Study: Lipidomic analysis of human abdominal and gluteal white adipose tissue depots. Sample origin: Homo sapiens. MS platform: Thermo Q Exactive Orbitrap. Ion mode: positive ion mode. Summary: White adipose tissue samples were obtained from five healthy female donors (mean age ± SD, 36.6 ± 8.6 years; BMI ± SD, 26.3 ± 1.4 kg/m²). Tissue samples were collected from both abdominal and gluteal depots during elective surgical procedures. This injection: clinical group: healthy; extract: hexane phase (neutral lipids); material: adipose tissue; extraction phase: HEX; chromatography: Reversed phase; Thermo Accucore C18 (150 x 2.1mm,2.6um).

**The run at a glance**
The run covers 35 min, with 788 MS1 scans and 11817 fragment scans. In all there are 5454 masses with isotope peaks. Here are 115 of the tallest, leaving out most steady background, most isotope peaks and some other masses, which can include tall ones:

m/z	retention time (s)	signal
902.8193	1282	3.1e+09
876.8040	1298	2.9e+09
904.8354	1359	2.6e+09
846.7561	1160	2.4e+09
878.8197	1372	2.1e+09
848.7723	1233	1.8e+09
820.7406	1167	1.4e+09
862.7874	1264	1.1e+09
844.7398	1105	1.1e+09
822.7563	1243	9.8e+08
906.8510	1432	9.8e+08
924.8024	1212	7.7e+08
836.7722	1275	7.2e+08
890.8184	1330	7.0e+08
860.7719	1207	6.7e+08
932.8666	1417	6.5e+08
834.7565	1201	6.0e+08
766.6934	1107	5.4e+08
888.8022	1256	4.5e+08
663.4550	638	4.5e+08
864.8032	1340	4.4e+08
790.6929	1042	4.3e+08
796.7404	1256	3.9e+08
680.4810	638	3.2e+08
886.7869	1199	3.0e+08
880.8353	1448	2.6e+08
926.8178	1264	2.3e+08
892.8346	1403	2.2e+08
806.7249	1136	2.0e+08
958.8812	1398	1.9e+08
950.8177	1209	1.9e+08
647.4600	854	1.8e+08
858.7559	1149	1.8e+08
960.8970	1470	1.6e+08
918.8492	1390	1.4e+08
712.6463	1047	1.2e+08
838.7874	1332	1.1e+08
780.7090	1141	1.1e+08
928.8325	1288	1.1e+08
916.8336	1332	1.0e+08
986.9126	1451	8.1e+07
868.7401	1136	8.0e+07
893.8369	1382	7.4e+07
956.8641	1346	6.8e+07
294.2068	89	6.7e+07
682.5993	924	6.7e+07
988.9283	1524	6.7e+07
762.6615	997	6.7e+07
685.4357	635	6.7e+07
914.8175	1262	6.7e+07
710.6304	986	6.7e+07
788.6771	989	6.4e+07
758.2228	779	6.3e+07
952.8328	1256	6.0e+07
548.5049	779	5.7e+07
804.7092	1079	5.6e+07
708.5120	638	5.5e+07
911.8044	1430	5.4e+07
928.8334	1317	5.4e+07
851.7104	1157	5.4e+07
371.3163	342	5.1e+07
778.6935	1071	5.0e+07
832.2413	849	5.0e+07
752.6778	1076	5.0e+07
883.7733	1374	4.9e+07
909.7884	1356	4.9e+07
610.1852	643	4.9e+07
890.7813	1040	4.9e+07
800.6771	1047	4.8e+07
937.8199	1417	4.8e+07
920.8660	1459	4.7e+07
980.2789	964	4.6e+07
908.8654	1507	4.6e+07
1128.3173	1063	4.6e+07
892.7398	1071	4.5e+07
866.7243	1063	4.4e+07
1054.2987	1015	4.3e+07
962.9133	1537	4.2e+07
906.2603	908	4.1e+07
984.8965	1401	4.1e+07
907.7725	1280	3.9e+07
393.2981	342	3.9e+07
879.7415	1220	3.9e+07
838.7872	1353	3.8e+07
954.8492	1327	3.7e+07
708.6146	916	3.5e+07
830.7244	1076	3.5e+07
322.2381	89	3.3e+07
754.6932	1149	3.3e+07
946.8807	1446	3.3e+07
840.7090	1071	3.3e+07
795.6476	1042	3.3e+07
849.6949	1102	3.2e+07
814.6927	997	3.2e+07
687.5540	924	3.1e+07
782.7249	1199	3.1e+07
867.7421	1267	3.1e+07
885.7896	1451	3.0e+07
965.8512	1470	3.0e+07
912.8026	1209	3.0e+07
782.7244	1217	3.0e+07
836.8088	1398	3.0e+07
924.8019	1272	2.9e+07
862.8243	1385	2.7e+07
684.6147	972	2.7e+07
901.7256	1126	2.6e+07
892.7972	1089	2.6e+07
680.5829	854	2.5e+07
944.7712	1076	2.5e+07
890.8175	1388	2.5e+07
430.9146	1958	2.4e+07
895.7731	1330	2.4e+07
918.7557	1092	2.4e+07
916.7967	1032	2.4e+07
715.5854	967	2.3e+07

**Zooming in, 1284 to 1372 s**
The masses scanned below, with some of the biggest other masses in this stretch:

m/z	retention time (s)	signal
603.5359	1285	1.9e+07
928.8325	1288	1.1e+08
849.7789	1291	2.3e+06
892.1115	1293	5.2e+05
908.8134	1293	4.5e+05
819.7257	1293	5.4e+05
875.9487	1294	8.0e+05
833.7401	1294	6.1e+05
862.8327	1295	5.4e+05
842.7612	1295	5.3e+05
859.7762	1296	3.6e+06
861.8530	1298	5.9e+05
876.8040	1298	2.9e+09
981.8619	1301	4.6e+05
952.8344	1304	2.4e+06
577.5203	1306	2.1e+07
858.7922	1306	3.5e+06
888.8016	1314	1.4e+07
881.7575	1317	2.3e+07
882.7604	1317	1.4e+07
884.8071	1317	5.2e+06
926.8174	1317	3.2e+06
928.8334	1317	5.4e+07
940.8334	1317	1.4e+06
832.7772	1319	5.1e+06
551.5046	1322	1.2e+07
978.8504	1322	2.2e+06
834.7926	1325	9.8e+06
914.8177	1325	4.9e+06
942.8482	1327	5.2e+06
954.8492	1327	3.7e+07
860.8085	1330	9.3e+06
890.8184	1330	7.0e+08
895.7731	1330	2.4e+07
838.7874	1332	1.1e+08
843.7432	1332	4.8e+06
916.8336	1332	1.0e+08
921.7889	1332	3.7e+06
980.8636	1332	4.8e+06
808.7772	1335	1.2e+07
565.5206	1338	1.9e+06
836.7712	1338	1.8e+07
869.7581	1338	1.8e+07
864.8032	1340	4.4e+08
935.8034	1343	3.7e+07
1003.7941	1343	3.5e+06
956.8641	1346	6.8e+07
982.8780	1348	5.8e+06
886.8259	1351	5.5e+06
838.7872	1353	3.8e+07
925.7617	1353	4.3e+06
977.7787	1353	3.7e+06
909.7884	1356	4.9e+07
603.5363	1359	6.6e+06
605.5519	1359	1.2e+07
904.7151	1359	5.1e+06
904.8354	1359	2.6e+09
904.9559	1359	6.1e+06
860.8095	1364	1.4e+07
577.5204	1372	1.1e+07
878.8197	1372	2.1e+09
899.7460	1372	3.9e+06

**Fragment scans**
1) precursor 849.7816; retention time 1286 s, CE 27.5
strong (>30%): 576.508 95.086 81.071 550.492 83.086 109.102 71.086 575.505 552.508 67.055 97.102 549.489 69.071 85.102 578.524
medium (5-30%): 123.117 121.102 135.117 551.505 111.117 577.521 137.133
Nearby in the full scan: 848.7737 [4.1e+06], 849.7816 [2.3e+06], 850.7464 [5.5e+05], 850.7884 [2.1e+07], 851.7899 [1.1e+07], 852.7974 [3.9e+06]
By mass alone: 137.133 C10H17+, 111.117 C8H15+, 109.102 C8H13+, 97.102 C7H13+, 95.086 C7H11+, 85.102 C6H13+, 83.086 C6H11+, 81.071 C6H9+, 71.086 C5H11+, 69.071 C5H9+, 67.055 C5H7+. No formula scored well. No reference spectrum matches.

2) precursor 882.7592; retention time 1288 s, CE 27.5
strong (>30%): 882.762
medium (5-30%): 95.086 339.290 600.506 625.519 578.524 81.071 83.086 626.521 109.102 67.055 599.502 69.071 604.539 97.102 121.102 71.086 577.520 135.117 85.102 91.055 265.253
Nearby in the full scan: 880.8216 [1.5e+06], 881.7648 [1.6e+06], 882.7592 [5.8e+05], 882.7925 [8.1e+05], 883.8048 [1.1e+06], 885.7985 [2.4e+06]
Best ion formula, uncertain: C55H102NaO6+. The spectrum may be mixed.

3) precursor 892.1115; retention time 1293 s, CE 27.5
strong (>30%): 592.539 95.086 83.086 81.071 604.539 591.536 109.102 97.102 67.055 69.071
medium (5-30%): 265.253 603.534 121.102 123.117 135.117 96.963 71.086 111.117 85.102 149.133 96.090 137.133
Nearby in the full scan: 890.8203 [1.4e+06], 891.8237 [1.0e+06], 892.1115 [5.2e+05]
By mass alone: 137.133 C10H17+, 111.117 C8H15+, 109.102 C8H13+, 97.102 C7H13+, 95.086 C7H11+, 85.102 C6H13+, 83.086 C6H11+, 81.071 C6H9+, 71.086 C5H11+, 69.071 C5H9+, 67.055 C5H7+. No formula scored well. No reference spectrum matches. The spectrum may be mixed.

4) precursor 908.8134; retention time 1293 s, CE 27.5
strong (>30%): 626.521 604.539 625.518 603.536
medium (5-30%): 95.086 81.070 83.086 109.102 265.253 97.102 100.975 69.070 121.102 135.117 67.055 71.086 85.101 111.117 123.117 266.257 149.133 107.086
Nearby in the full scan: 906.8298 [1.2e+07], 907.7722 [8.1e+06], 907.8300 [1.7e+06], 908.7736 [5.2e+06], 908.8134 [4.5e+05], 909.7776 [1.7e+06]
By mass alone: 111.117 C8H15+, 109.102 C8H13+, 107.086 C8H11+, 97.102 C7H13+, 95.086 C7H11+, 85.101 C6H13+, 83.086 C6H11+, 81.070 C6H9+, 71.086 C5H11+, 69.070 C5H9+, 67.055 C5H7+. No formula scored well. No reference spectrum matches. The spectrum may be mixed.

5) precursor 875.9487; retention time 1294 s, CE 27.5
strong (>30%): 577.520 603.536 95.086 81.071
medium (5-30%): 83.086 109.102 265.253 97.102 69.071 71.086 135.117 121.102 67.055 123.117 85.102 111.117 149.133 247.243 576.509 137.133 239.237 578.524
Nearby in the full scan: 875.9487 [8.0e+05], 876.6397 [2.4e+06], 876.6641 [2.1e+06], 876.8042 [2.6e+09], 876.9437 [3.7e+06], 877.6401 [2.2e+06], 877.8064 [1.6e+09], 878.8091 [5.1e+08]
By mass alone: 137.133 C10H17+, 111.117 C8H15+, 109.102 C8H13+, 97.102 C7H13+, 95.086 C7H11+, 85.102 C6H13+, 83.086 C6H11+, 81.071 C6H9+, 71.086 C5H11+, 69.071 C5H9+, 67.055 C5H7+. No formula scored well. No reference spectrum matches. The spectrum may be mixed.

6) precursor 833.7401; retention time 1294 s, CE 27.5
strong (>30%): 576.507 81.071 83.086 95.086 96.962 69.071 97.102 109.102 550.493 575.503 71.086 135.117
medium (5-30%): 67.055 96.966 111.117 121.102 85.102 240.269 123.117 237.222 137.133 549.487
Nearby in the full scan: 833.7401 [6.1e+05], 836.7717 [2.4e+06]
By mass alone: 137.133 C10H17+, 111.117 C8H15+, 109.102 C8H13+, 97.102 C7H13+, 95.086 C7H11+, 85.102 C6H13+, 83.086 C6H11+, 81.071 C6H9+, 71.086 C5H11+, 69.071 C5H9+, 67.055 C5H7+. No formula scored well. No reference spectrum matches.

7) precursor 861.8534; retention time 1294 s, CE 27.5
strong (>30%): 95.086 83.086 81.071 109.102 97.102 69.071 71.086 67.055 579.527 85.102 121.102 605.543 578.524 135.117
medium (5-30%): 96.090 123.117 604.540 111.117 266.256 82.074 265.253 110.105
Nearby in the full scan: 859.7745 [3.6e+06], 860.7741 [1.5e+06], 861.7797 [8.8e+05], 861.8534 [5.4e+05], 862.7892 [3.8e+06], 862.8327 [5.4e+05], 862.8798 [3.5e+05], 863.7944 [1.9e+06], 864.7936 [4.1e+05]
By mass alone: 111.117 C8H15+, 109.102 C8H13+, 97.102 C7H13+, 95.086 C7H11+, 85.102 C6H13+, 83.086 C6H11+, 81.071 C6H9+, 71.086 C5H11+, 69.071 C5H9+, 67.055 C5H7+. No formula scored well. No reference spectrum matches. The spectrum may be mixed.

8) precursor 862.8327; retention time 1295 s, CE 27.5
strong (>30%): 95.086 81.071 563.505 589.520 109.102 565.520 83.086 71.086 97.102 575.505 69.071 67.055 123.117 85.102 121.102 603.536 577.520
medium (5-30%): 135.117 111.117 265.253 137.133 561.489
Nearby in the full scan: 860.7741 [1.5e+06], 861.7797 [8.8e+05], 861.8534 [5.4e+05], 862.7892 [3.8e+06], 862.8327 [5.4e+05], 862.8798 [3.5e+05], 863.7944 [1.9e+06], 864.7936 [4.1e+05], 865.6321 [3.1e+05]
By mass alone: 137.133 C10H17+, 111.117 C8H15+, 109.102 C8H13+, 97.102 C7H13+, 95.086 C7H11+, 85.102 C6H13+, 83.086 C6H11+, 81.071 C6H9+, 71.086 C5H11+, 69.071 C5H9+, 67.055 C5H7+. No formula scored well. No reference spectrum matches. The spectrum may be mixed.

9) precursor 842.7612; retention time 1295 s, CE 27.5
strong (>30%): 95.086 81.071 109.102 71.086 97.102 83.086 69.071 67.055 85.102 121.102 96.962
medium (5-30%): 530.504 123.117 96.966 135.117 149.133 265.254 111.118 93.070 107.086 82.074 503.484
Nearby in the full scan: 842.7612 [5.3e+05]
Best ion formula, uncertain: C54H100NO5+. Another ion of the same compound would help confirm this.
Peaks:
  503.484 C34H63O2+
  265.254 C18H33O+
  111.118 C8H15+
  109.102 C8H13+
  107.086 C8H11+
  97.102 C7H13+
  95.086 C7H11+
  93.070 C7H9+
  85.102 C6H13+
  83.086 C6H11+
  81.071 C6H9+
  71.086 C5H11+
  69.071 C5H9+
  67.055 C5H7+

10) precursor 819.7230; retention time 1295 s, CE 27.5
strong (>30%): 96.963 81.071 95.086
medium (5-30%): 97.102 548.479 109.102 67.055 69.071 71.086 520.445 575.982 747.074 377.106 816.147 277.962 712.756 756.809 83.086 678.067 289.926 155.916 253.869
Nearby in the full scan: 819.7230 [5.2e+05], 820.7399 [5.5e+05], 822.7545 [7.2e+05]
By mass alone: 109.102 C8H13+, 97.102 C7H13+, 95.086 C7H11+, 83.086 C6H11+, 81.071 C6H9+, 71.086 C5H11+, 69.071 C5H9+, 67.055 C5H7+. No formula scored well. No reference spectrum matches.

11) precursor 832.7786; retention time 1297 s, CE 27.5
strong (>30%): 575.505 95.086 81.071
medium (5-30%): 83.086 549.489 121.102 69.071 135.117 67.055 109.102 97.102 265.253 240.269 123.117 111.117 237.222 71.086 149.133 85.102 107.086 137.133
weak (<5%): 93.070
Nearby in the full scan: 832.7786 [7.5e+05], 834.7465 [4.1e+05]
C53H102NO5+; most likely C53H98O5 as [M+NH4]+. No structure assigned.
Peaks:
  575.505 C37H67O4+
  549.489 C35H65O4+
  265.253 C18H33O+
  240.269 C16H34N+
  237.222 C16H29O+
  137.133 C10H17+
  111.117 C8H15+
  109.102 C8H13+
  107.086 C8H11+
  97.102 C7H13+
  95.086 C7H11+
  93.070 C7H9+
  85.102 C6H13+
  83.086 C6H11+
  81.071 C6H9+
  71.086 C5H11+
  69.071 C5H9+
  67.055 C5H7+

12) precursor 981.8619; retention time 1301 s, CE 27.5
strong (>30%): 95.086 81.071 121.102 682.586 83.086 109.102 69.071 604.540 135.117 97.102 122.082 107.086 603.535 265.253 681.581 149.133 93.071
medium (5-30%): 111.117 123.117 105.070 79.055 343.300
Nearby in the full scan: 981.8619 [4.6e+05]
Best ion formula, uncertain: C62H113N2O6+. Another ion of the same compound would help confirm this.
Peaks:
  681.581 C40H77N2O6+
  603.535 C34H71N2O6+
  265.253 C18H33O+
  122.082 C4H12NO3+
  111.117 C8H15+
  109.102 C8H13+
  107.086 C8H11+
  105.070 C8H9+
  97.102 C7H13+
  95.086 C7H11+
  93.071 C7H9+
  83.086 C6H11+
  81.071 C6H9+
  79.055 C6H7+
  69.071 C5H9+

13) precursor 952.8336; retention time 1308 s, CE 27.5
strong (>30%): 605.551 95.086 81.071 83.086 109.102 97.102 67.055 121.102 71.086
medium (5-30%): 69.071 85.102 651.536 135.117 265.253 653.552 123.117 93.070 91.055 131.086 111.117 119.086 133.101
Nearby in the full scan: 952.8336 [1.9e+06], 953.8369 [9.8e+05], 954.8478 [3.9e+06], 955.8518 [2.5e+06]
[M+NH4]+ of TG 58:6, C61H106O6 (rule-based lipid annotation). Only the total of carbons and double bonds is known.
Peaks:
  653.552 C43H73O4+
  651.536 C43H71O4+
  605.551 C39H73O4+
  265.253 C18H33O+
  133.101 C10H13+
  131.086 C10H11+
  119.086 C9H11+
  111.117 C8H15+
  109.102 C8H13+
  97.102 C7H13+
  95.086 C7H11+
  93.070 C7H9+
  91.055 C7H7+
  85.102 C6H13+
  83.086 C6H11+
  81.071 C6H9+
  71.086 C5H11+
  69.071 C5H9+
  67.055 C5H7+

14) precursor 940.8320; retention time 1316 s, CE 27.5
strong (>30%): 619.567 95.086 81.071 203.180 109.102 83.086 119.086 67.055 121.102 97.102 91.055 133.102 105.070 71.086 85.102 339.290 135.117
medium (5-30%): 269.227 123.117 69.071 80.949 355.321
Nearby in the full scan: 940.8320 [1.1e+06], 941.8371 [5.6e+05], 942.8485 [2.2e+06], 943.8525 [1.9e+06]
The ion is C60H110NO6+.
Peaks:
  619.567 C40H75O4+
  355.321 C22H43O3+
  339.290 C21H39O3+
  269.227 C20H29+
  203.180 C15H23+
  133.102 C10H13+
  119.086 C9H11+
  109.102 C8H13+
  105.070 C8H9+
  97.102 C7H13+
  95.086 C7H11+
  91.055 C7H7+
  85.102 C6H13+
  83.086 C6H11+
  81.071 C6H9+
  71.086 C5H11+
  69.071 C5H9+
  67.055 C5H7+

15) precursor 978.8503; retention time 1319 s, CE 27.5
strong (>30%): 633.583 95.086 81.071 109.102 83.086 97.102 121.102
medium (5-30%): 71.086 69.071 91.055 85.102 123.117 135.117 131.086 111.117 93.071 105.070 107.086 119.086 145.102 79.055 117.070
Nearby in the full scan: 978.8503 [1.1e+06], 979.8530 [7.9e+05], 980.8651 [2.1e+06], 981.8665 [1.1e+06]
Best ion formula, uncertain: C63H112NO6+.
Peaks:
  633.583 C41H77O4+
  145.102 C11H13+
  131.086 C10H11+
  119.086 C9H11+
  117.070 C9H9+
  111.117 C8H15+
  109.102 C8H13+
  107.086 C8H11+
  105.070 C8H9+
  97.102 C7H13+
  95.086 C7H11+
  93.071 C7H9+
  91.055 C7H7+
  85.102 C6H13+
  83.086 C6H11+
  81.071 C6H9+
  79.055 C6H7+
  71.086 C5H11+
  69.071 C5H9+

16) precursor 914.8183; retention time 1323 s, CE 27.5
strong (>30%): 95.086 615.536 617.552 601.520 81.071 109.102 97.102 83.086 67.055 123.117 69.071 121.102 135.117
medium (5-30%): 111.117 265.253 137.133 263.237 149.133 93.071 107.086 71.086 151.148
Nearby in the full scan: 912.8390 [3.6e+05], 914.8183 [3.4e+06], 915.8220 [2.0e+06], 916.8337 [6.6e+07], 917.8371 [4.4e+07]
triacylglycerol; TG 55:4; C58H104O6; [M+NH4]+.
Peaks:
  617.552 C40H73O4+
  615.536 C40H71O4+
  601.520 C39H69O4+
  265.253 C18H33O+
  263.237 C18H31O+
  151.148 C11H19+
  137.133 C10H17+
  111.117 C8H15+
  109.102 C8H13+
  107.086 C8H11+
  97.102 C7H13+
  95.086 C7H11+
  93.071 C7H9+
  83.086 C6H11+
  81.071 C6H9+
  71.086 C5H11+
  69.071 C5H9+
  67.055 C5H7+

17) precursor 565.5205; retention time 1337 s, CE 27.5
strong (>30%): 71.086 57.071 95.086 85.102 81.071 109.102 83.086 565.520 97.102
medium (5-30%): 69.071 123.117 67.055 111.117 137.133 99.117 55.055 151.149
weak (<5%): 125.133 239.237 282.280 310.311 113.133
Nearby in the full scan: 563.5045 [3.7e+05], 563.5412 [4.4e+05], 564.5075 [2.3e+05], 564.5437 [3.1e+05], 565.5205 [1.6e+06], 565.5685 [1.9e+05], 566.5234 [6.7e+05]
The ion is C36H69O4+. Class: Glycerolipids.
Peaks:
  565.520 precursor
  239.237 C16H31O+
  151.149 C11H19+
  137.133 C10H17+
  125.133 C9H17+
  111.117 C8H15+
  109.102 C8H13+
  99.117 C7H15+
  97.102 C7H13+
  95.086 C7H11+
  85.102 C6H13+
  83.086 C6H11+
  81.071 C6H9+
  71.086 C5H11+
  69.071 C5H9+
  67.055 C5H7+
  57.071 C4H9+
  55.055 C4H7+

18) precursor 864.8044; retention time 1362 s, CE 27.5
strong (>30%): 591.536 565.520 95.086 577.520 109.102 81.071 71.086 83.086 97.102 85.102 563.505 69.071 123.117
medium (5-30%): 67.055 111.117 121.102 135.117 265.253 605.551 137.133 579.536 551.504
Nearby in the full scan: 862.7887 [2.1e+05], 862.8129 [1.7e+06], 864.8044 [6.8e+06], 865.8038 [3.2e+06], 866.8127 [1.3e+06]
triacylglycerol; TG 51:1; C54H102O6; [M+NH4]+. Sum composition; the individual chains are not resolved.
Peaks:
  605.551 C39H73O4+
  591.536 C38H71O4+
  579.536 C37H71O4+
  577.520 C37H69O4+
  565.520 C36H69O4+
  563.505 C36H67O4+
  551.504 C35H67O4+
  265.253 C18H33O+
  137.133 C10H17+
  111.117 C8H15+
  109.102 C8H13+
  97.102 C7H13+
  95.086 C7H11+
  85.102 C6H13+
  83.086 C6H11+
  81.071 C6H9+
  71.086 C5H11+
  69.071 C5H9+
  67.055 C5H7+

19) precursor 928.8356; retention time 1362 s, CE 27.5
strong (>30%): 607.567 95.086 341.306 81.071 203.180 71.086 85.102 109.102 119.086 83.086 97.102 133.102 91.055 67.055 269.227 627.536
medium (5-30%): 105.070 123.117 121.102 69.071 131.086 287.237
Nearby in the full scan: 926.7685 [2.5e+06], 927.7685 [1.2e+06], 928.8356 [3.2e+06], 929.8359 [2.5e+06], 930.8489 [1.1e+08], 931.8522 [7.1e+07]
Lipid: TG 56:4 (C59H106O6, [M+NH4]+). Sum composition; the individual chains are not resolved.
Peaks:
  627.536 C41H71O4+
  607.567 C39H75O4+
  341.306 C21H41O3+
  287.237 C20H31O+
  269.227 C20H29+
  203.180 C15H23+
  133.102 C10H13+
  131.086 C10H11+
  119.086 C9H11+
  109.102 C8H13+
  105.070 C8H9+
  97.102 C7H13+
  95.086 C7H11+
  91.055 C7H7+
  85.102 C6H13+
  83.086 C6H11+
  81.071 C6H9+
  71.086 C5H11+
  69.071 C5H9+
  67.055 C5H7+

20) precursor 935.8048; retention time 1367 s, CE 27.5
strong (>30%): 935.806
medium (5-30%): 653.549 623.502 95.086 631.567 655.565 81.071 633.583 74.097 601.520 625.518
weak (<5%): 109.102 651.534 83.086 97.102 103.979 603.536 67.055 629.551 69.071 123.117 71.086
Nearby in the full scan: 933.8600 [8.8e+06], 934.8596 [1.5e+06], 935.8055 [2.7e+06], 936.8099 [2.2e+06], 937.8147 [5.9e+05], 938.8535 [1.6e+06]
Best ion formula, uncertain: C59H108NaO6+.
Peaks:
  935.806 precursor
  655.565 C41H76NaO4+
  653.549 C41H74NaO4+
  651.534 C41H72NaO4+
  625.518 C39H70NaO4+
  623.502 C39H68NaO4+
  109.102 C8H13+
  97.102 C7H13+
  95.086 C7H11+
  83.086 C6H11+
  81.071 C6H9+
  71.086 C5H11+
  69.071 C5H9+
  67.055 C5H7+

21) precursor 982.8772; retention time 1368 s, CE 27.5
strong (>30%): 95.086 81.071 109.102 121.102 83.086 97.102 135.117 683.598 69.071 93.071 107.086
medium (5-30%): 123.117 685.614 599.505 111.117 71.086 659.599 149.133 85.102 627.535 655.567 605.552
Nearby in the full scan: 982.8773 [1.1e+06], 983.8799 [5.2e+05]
triacylglycerol; TG 60:5; C63H112O6; [M+NH4]+. Only the total of carbons and double bonds is known.
Peaks:
  685.614 C45H81O4+
  683.598 C45H79O4+
  659.599 C43H79O4+
  655.567 C43H75O4+
  627.535 C41H71O4+
  605.552 C39H73O4+
  599.505 C39H67O4+
  111.117 C8H15+
  109.102 C8H13+
  107.086 C8H11+
  97.102 C7H13+
  95.086 C7H11+
  93.071 C7H9+
  85.102 C6H13+
  83.086 C6H11+
  81.071 C6H9+
  71.086 C5H11+
  69.071 C5H9+

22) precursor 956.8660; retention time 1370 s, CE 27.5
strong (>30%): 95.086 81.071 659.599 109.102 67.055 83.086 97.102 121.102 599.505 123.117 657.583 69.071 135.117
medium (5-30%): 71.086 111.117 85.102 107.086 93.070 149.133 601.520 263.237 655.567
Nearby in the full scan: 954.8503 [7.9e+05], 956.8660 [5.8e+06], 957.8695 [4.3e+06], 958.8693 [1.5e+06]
[M+NH4]+ of TG 58:4, C61H110O6 (rule-based lipid annotation). Only the total of carbons and double bonds is known.
Peaks:
  659.599 C43H79O4+
  657.583 C43H77O4+
  655.567 C43H75O4+
  601.520 C39H69O4+
  599.505 C39H67O4+
  263.237 C18H31O+
  111.117 C8H15+
  109.102 C8H13+
  107.086 C8H11+
  97.102 C7H13+
  95.086 C7H11+
  93.070 C7H9+
  85.102 C6H13+
  83.086 C6H11+
  81.071 C6H9+
  71.086 C5H11+
  69.071 C5H9+
  67.055 C5H7+

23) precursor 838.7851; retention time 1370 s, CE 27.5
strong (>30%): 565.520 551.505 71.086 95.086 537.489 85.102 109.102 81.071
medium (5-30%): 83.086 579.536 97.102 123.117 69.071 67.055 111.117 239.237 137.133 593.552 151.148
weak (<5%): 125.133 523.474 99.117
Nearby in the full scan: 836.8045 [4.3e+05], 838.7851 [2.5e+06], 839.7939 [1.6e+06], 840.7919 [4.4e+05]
[M+NH4]+ of TG 49:0, C52H100O6 (rule-based lipid annotation). Sum composition; the individual chains are not resolved.
Peaks:
  593.552 C38H73O4+
  579.536 C37H71O4+
  565.520 C36H69O4+
  551.505 C35H67O4+
  537.489 C34H65O4+
  239.237 C16H31O+
  151.148 C11H19+
  137.133 C10H17+
  125.133 C9H17+
  111.117 C8H15+
  109.102 C8H13+
  97.102 C7H13+
  95.086 C7H11+
  85.102 C6H13+
  83.086 C6H11+
  81.071 C6H9+
  71.086 C5H11+
  69.071 C5H9+
  67.055 C5H7+

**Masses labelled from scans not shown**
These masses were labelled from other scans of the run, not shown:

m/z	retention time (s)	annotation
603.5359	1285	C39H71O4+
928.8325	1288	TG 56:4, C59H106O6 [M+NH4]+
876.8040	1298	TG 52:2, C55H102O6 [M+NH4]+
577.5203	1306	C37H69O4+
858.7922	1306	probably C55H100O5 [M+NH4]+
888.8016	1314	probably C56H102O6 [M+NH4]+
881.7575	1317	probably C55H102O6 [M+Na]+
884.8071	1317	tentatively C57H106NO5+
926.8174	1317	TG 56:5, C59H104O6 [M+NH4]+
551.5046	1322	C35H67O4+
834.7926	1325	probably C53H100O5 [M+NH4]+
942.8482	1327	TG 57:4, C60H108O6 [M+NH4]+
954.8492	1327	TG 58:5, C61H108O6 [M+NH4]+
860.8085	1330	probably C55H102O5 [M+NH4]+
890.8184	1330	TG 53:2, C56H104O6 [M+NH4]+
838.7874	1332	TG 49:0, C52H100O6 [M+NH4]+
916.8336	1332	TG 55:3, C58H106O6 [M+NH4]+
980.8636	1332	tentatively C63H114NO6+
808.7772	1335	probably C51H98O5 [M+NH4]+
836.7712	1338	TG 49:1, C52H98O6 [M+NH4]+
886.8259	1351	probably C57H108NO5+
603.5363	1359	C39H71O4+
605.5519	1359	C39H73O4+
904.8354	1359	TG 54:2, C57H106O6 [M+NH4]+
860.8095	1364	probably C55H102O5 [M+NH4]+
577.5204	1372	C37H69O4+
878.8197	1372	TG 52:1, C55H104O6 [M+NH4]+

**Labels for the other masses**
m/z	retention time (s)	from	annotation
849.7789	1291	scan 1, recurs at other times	not assigned (perhaps background, or a peak's tail)
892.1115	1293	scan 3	not assigned
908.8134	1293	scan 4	not assigned
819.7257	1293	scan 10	not assigned
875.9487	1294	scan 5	not assigned
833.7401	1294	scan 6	not assigned
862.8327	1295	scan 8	not assigned
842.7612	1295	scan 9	tentatively C54H100NO5+
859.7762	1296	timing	probably [M+H]+ of the molecule that gives 876.8040 (TG 52:2)
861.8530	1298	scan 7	not assigned
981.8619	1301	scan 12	tentatively C62H113N2O6+
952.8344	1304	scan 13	TG 58:6, C61H106O6 [M+NH4]+
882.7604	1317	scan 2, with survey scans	probably an isotope peak of 881.7575
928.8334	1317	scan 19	TG 56:4, C59H106O6 [M+NH4]+
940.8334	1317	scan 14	C60H110NO6+
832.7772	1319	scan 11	probably C53H98O5 [M+NH4]+
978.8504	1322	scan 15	tentatively C63H112NO6+
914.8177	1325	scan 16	TG 55:4, C58H104O6 [M+NH4]+
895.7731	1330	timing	probably [M+Na]+ of the molecule that gives 890.8184 (TG 53:2)
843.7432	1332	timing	probably [M+Na]+ of the molecule that gives 838.7874 (TG 49:0)
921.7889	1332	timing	probably [M+Na]+ of the molecule that gives 916.8336 (TG 55:3)
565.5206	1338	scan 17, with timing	C36H69O4+, probably an in-source fragment of the molecule that gives 864.8032 (TG 51:1)
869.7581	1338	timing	probably [M+Na]+ of the molecule that gives 864.8032 (TG 51:1)
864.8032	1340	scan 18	TG 51:1, C54H102O6 [M+NH4]+
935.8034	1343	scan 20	tentatively C59H108NaO6+
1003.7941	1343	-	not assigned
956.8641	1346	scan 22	TG 58:4, C61H110O6 [M+NH4]+
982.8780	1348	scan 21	TG 60:5, C63H112O6 [M+NH4]+
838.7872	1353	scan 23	TG 49:0, C52H100O6 [M+NH4]+
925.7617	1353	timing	probably [M+K]+ of the molecule that gives 904.8354 (TG 54:2)
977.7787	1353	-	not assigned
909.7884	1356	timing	probably [M+Na]+ of the molecule that gives 904.8354 (TG 54:2)
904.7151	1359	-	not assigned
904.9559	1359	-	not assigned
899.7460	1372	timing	probably [M+K]+ of the molecule that gives 878.8197 (TG 52:1)

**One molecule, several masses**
- At 1298 s, 2 masses probably come from one molecule, TG 52:2 (C55H102O6): 876.8040 [M+NH4]+ and 859.7762 [M+H]+.
- At 1330 s, 2 masses probably come from one molecule, TG 53:2 (C56H104O6): 890.8184 [M+NH4]+ and 895.7731 [M+Na]+.
- At 1332 s, 2 masses probably come from one molecule, TG 49:0 (C52H100O6): 838.7874 [M+NH4]+ and 843.7432 [M+Na]+.
- At 1332 s, 2 masses probably come from one molecule, TG 55:3 (C58H106O6): 916.8336 [M+NH4]+ and 921.7889 [M+Na]+.
- At 1340 s, 3 masses probably come from one molecule, TG 51:1 (C54H102O6): 864.8032 [M+NH4]+, 869.7581 [M+Na]+ and 565.5206 fragment.
- At 1359 s, 3 masses probably come from one molecule, TG 54:2 (C57H106O6): 904.8354 [M+NH4]+, 909.7884 [M+Na]+ and 925.7617 [M+K]+.
- At 1372 s, 2 masses probably come from one molecule, TG 52:1 (C55H104O6): 878.8197 [M+NH4]+ and 899.7460 [M+K]+.